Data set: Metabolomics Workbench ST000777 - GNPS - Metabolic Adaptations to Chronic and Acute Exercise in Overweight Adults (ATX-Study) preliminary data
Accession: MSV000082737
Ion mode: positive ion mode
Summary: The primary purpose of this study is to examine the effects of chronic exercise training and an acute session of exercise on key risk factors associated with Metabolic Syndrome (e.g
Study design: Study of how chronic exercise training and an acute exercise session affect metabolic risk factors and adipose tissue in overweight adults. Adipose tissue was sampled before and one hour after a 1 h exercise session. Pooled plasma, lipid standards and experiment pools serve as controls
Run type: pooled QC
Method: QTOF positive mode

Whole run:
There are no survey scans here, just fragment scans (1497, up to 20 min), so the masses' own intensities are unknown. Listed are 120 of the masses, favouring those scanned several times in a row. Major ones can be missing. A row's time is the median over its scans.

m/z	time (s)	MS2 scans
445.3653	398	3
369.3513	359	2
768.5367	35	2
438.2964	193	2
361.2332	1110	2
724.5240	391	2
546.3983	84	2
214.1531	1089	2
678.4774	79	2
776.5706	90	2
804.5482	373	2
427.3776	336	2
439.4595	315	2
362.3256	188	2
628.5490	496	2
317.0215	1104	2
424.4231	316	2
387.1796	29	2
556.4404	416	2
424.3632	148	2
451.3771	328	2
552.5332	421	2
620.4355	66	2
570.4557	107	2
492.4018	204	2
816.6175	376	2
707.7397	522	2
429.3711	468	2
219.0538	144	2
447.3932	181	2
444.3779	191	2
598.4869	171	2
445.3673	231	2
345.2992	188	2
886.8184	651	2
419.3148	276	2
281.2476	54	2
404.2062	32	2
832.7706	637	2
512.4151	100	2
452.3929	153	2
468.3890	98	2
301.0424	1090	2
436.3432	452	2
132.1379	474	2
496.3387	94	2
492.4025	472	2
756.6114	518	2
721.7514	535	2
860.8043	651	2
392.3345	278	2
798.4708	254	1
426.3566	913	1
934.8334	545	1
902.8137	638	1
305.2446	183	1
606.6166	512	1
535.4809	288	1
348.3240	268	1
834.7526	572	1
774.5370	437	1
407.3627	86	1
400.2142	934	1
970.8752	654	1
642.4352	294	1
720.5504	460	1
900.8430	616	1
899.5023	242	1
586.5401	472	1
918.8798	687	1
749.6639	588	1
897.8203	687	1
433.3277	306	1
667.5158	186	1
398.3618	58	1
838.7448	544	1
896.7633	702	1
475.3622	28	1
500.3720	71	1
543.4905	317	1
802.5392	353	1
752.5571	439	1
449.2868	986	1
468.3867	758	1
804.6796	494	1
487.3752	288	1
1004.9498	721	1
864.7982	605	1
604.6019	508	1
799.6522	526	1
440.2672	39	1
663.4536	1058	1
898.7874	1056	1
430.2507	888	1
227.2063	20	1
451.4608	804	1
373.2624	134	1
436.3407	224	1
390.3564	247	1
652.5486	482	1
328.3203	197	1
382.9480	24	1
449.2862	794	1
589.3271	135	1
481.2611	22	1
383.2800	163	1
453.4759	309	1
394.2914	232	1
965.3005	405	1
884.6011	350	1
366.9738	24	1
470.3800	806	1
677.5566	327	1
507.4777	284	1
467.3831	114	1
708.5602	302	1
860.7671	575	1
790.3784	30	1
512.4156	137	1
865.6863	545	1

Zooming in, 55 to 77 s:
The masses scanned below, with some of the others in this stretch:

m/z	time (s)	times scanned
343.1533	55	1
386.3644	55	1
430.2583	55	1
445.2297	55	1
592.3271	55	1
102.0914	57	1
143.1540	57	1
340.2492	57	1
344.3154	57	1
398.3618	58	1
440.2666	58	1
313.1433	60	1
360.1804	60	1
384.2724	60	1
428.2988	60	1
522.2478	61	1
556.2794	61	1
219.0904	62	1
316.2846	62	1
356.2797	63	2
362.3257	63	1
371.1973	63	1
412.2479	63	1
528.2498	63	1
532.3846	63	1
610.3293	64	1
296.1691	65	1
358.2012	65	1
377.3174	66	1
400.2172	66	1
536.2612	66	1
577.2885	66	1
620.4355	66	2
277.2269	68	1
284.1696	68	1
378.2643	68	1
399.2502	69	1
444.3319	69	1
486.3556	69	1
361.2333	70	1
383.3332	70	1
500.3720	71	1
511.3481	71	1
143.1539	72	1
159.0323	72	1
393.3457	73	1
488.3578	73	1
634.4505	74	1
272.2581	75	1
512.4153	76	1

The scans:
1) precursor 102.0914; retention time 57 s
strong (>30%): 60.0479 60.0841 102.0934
Tentative composition C5H12NO+.

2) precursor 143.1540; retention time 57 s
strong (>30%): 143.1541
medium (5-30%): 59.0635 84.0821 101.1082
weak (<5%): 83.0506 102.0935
C8H19N2+; most likely C8H18N2 as [M+H]+. No structure assigned.

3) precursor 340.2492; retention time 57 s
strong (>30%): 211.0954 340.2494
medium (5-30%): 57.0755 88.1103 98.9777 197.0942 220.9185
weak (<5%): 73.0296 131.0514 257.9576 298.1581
Tentative composition C19H34NO4+. This scan alone may not settle the call.
Peak assignments:
211.0954 = C11H15O4+
340.2494 = precursor

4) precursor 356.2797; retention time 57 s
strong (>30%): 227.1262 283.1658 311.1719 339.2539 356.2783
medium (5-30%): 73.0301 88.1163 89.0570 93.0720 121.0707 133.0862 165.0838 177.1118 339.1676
Tentative composition C20H38NO4+. This scan alone may not settle the call.

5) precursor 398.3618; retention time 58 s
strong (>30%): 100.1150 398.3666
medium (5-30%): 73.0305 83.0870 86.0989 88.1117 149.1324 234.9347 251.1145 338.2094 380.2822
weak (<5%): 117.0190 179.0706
Tentative composition C24H48NO3+. This scan alone may not settle the call.

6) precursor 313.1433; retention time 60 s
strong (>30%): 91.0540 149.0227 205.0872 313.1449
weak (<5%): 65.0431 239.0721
[M+H]+ of C19H20O4; probably Benzyl butyl phthalate, CCCCOC(=O)c1ccccc1C(=O)OCc1ccccc1 or a near isomer. Likely class: Benzene and substituted derivatives.
Peak assignments:
91.0540 = C7H7+
149.0227 = C8H5O3+
313.1449 = precursor
Ranked candidates for C19H20O4 [M+H]+:
Benzyl butyl phthalate, CCCCOC(=O)c1ccccc1C(=O)OCc1ccccc1, p=0.45
not listed, p=0.55

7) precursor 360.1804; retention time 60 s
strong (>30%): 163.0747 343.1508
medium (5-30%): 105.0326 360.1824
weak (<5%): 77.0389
Tentatively Di(propylene glycol) dibenzoate, CC(COCC(C)OC(=O)c1ccccc1)OC(=O)c1ccccc1 or a related isomer (C20H22O5, [M+NH4]+).
Peak assignments:
105.0326 = C7H5O+
163.0747 = C10H11O2+
360.1824 = precursor
Ranked candidates for C20H22O5 [M+NH4]+:
Di(propylene glycol) dibenzoate, CC(COCC(C)OC(=O)c1ccccc1)OC(=O)c1ccccc1, p=0.40
3-(3-benzoyloxypropoxy)propyl benzoate, O=C(OCCCOCCCOC(=O)c1ccccc1)c1ccccc1, p=0.08
2-(2-benzoyloxypropoxy)propyl benzoate, CC(COC(=O)c1ccccc1)OCC(C)OC(=O)c1ccccc1, p=0.04
2-(1-benzoyloxypropan-2-yloxy)propyl benzoate, CC(COC(=O)c1ccccc1)OC(C)COC(=O)c1ccccc1, p=0.03
not listed, p=0.45

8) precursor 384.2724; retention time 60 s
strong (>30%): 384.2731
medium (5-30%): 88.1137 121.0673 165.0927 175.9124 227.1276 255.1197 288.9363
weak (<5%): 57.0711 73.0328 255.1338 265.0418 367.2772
Tentative composition C21H38NO5+. This scan alone may not settle the call.

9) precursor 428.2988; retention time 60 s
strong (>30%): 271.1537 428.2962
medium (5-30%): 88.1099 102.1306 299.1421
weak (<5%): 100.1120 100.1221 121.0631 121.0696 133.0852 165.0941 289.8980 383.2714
By mass alone: 100.1120 C6H14N+. Tentative formulas, best first: C23H42NO6+ 0.11.

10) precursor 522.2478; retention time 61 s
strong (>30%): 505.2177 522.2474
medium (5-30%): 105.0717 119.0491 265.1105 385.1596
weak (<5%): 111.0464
Tentative formulas, best first: C28H35F3NO5+ 0.20.

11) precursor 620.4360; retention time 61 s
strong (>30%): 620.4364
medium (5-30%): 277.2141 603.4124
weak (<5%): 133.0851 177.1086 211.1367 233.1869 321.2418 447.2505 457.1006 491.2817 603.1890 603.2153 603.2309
Tentative composition C32H62NO10+. The call may need more than this one scan.
Peak assignments:
133.0851 = C6H13O3+
321.2418 = C20H33O3+
603.4124 = C32H59O10+
620.4364 = precursor
Ranked candidates for C32H58O10 [M+NH4]+:
Igepal CA, CC(C)(C)CC(C)(C)c1ccc(OCCOCCOCCOCCOCCOCCOCCOCCOCCO)cc1, p=0.37
CCCCCCCCc1ccc(OCCOCCOCCOCCOCCOCCOCCOCCOCCO)cc1, p=0.08
not listed, p=0.55

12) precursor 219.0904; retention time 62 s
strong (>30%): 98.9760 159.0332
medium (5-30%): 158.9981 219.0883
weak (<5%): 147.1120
Likely metal adduct ion.

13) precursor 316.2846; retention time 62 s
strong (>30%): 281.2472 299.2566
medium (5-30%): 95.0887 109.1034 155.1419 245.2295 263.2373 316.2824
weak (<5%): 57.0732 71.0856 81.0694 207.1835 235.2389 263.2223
C18H38NO3+; most likely C18H34O3 as [M+NH4]+. No structure assigned. Likely class: Fatty Acyls.
Peak assignments:
71.0856 = C5H11+
81.0694 = C6H9+
263.2373 = C18H31O+
281.2472 = C18H33O2+
299.2566 = C18H35O3+
316.2824 = precursor
Ranked candidates for C18H34O3 [M+NH4]+:
10-Oxooctadecanoic acid, CCCCCCCCC(=O)CCCCCCCCC(=O)O, p=0.19
FA 18:1+1O, CCCCCCCCC1OC1CCCCCCCC(=O)O, p=0.13
9-Oxooctadecanoic acid, CCCCCCCCCC(=O)CCCCCCCC(=O)O, p=0.10
8-oxo-octadecanoic acid, CCCCCCCCCCC(=O)CCCCCCC(=O)O, p=0.03
12-Oxooctadecanoic acid, CCCCCCC(=O)CCCCCCCCCCC(=O)O, p=0.03
not listed, p=0.52

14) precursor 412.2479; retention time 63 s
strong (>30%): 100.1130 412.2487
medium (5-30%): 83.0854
Tentative composition C25H34NO4+. This scan alone may not settle the call.
Peak assignments:
83.0854 = C6H11+
100.1130 = C6H14N+
412.2487 = precursor

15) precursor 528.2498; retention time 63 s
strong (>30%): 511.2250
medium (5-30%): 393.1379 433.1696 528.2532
Neutral losses: NH3 to 511.2250. Tentative formulas, best first: C28H38N3O5S+ 0.17; C31H34N3O5+ 0.10.

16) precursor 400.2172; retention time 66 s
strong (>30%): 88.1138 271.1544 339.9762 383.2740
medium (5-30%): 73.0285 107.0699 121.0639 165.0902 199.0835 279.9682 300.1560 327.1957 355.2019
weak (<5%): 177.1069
By mass alone: 107.0699 C4H11O3+, 73.0285 C3H5O2+.

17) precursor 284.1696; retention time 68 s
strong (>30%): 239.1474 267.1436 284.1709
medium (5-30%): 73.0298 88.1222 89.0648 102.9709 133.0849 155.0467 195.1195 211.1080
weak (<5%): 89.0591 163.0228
C11H26NO7+; most likely C11H22O7 as [M+NH4]+. No structure assigned.
Peak assignments:
133.0849 = C6H13O3+
239.1474 = C10H23O6+
267.1436 = C11H23O7+
284.1709 = precursor
Ranked candidates for C11H22O7 [M+NH4]+:
O=COCCOCCOCCOCCOCCO (in silico), p=0.22
not listed, p=0.78

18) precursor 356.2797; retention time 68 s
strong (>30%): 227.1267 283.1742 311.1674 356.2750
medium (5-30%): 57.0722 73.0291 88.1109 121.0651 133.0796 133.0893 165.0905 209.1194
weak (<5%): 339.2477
Tentatively CC(C)(C)CC(C)(C)c1ccc(OCCOCCOCCO)cc1 or a related isomer (C20H34O4, [M+NH4]+).

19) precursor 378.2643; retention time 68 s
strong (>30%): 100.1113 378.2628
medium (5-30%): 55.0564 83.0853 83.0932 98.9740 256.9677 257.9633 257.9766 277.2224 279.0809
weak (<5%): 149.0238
C22H36NO4+; most likely C22H35NO4 as [M+H]+. No structure assigned. Likely class: Benzene and substituted derivatives.
Peak assignments:
83.0853 = C6H11+
100.1113 = C6H14N+
149.0238 = C8H5O3+
378.2628 = precursor
Ranked candidates for C22H35NO4 [M+H]+:
CCCCCCCCOC(=O)c1ccccc1C(=O)OCCN(CC)CC, p=0.16
not listed, p=0.84

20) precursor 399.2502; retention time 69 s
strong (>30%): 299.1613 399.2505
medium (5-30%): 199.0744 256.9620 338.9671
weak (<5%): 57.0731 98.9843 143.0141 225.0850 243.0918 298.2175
Tentatively Tri(butoxyethyl)phosphate, CCCCOCCOP(=O)(OCCOCCCC)OCCOCCCC (C18H39O7P, [M+H]+).

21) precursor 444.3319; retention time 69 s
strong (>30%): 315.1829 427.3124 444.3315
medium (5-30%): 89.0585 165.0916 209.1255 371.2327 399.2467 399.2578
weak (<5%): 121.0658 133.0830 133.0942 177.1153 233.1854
The ion is C24H46NO6+. This scan alone may not settle the call.

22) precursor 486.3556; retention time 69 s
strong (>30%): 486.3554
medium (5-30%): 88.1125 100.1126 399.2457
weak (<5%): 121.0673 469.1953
By mass alone: 100.1126 C6H14N+, 88.1125 C5H14N+. Tentative formulas, best first: C30H48NO4+ 0.37.

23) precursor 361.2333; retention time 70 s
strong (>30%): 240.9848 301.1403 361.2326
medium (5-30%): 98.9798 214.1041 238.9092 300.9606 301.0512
Tentative composition C20H34NaO4+. Another ion of the same compound would help confirm this. Some main peaks are unassigned, so the spectrum may be mixed.

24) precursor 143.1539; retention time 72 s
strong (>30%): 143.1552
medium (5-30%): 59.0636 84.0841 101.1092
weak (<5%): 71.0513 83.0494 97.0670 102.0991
The ion is C8H19N2+. This scan alone may not settle the call.

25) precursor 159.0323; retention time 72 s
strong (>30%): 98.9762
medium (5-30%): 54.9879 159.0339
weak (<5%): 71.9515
Likely inorganic or metal-containing ion.

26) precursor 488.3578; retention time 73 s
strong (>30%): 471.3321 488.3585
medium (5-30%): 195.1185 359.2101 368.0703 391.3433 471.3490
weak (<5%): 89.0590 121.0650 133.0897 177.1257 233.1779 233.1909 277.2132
Tentatively CC(C)(C)CC(C)(C)c1ccc(OCCOCCOCCOCCOCCOCCO)cc1 (C26H46O7, [M+NH4]+). This scan alone may not settle the call.
Peak assignments:
121.0650 = C8H9O+
233.1779 = C15H23NO+•
233.1909 = C16H25O+
391.3433 = C22H47O5+
471.3321 = C26H47O7+
488.3585 = precursor
Ranked candidates for C26H46O7 [M+NH4]+:
CC(C)(C)CC(C)(C)c1ccc(OCCOCCOCCOCCOCCOCCO)cc1, p=0.65
not listed, p=0.35

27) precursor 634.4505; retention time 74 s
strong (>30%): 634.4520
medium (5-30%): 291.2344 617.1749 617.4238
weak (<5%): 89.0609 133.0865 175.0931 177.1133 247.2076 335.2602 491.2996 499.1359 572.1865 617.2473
The ion is C33H64NO10+. This scan alone may not settle the call.

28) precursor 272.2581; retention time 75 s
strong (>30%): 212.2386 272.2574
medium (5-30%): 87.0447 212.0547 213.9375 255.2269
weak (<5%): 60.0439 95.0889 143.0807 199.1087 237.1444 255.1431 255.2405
Tentative composition C16H34NO2+. This scan alone may not settle the call.

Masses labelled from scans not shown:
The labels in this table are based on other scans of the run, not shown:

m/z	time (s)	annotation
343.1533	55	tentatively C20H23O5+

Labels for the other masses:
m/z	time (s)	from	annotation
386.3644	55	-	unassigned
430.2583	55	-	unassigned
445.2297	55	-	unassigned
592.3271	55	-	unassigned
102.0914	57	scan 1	tentatively C5H12NO+
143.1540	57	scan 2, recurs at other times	probably C8H18N2 [M+H]+ (perhaps background, or a peak's tail)
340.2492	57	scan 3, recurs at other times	tentatively C19H34NO4+ (perhaps background, or a peak's tail)
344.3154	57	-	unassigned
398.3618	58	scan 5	tentatively C24H48NO3+
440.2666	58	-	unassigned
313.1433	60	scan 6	likely Benzyl butyl phthalate or an isomer, C19H20O4 [M+H]+, usually a lab contaminant
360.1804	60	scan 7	tentatively Di(propylene glycol) dibenzoate or an isomer, C20H22O5 [M+NH4]+, usually a lab contaminant
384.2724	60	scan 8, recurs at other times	tentatively C21H38NO5+ (perhaps background, or a peak's tail)
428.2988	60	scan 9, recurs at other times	unassigned (perhaps background, or a peak's tail)
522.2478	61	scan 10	unassigned
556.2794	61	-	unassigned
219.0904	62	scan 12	probably a metal adduct ion
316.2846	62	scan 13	probably C18H34O3 [M+NH4]+
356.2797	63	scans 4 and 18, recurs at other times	tentatively CC(C)(C)CC(C)(C)c1ccc(OCCOCCOCCO)cc1 or an isomer, C20H34O4 [M+NH4]+, usually a lab contaminant (perhaps background, or a peak's tail)
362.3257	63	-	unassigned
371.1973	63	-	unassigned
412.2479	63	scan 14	tentatively C25H34NO4+
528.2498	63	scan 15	unassigned
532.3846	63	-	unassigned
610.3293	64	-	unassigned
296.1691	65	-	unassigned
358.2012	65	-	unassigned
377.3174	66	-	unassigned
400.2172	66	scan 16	unassigned
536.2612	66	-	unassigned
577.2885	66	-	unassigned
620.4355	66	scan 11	tentatively C32H62NO10+
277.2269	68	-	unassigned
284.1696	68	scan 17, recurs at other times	probably C11H22O7 [M+NH4]+ (perhaps background, or a peak's tail)
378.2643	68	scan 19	probably C22H35NO4 [M+H]+
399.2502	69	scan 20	tentatively Tri(butoxyethyl)phosphate, C18H39O7P [M+H]+, usually a lab contaminant
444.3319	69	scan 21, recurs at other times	probably C24H46NO6+ (perhaps background, or a peak's tail)
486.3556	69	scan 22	unassigned
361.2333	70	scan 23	tentatively C20H34NaO4+ (the spectrum may be mixed)
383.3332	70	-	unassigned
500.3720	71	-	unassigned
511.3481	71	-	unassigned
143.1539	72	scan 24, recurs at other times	probably C8H19N2+ (perhaps background, or a peak's tail)
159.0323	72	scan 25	probably an inorganic or metal-containing ion
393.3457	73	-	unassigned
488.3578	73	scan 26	tentatively CC(C)(C)CC(C)(C)c1ccc(OCCOCCOCCOCCOCCOCCO)cc1, C26H46O7 [M+NH4]+, usually a lab contaminant
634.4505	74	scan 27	probably C33H64NO10+, in a PEG-type series, so probably a contaminant
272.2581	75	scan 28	tentatively C16H34NO2+
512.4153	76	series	probably a PEG-type polymer or detergent, one of a series 44.026 Da apart in neutral mass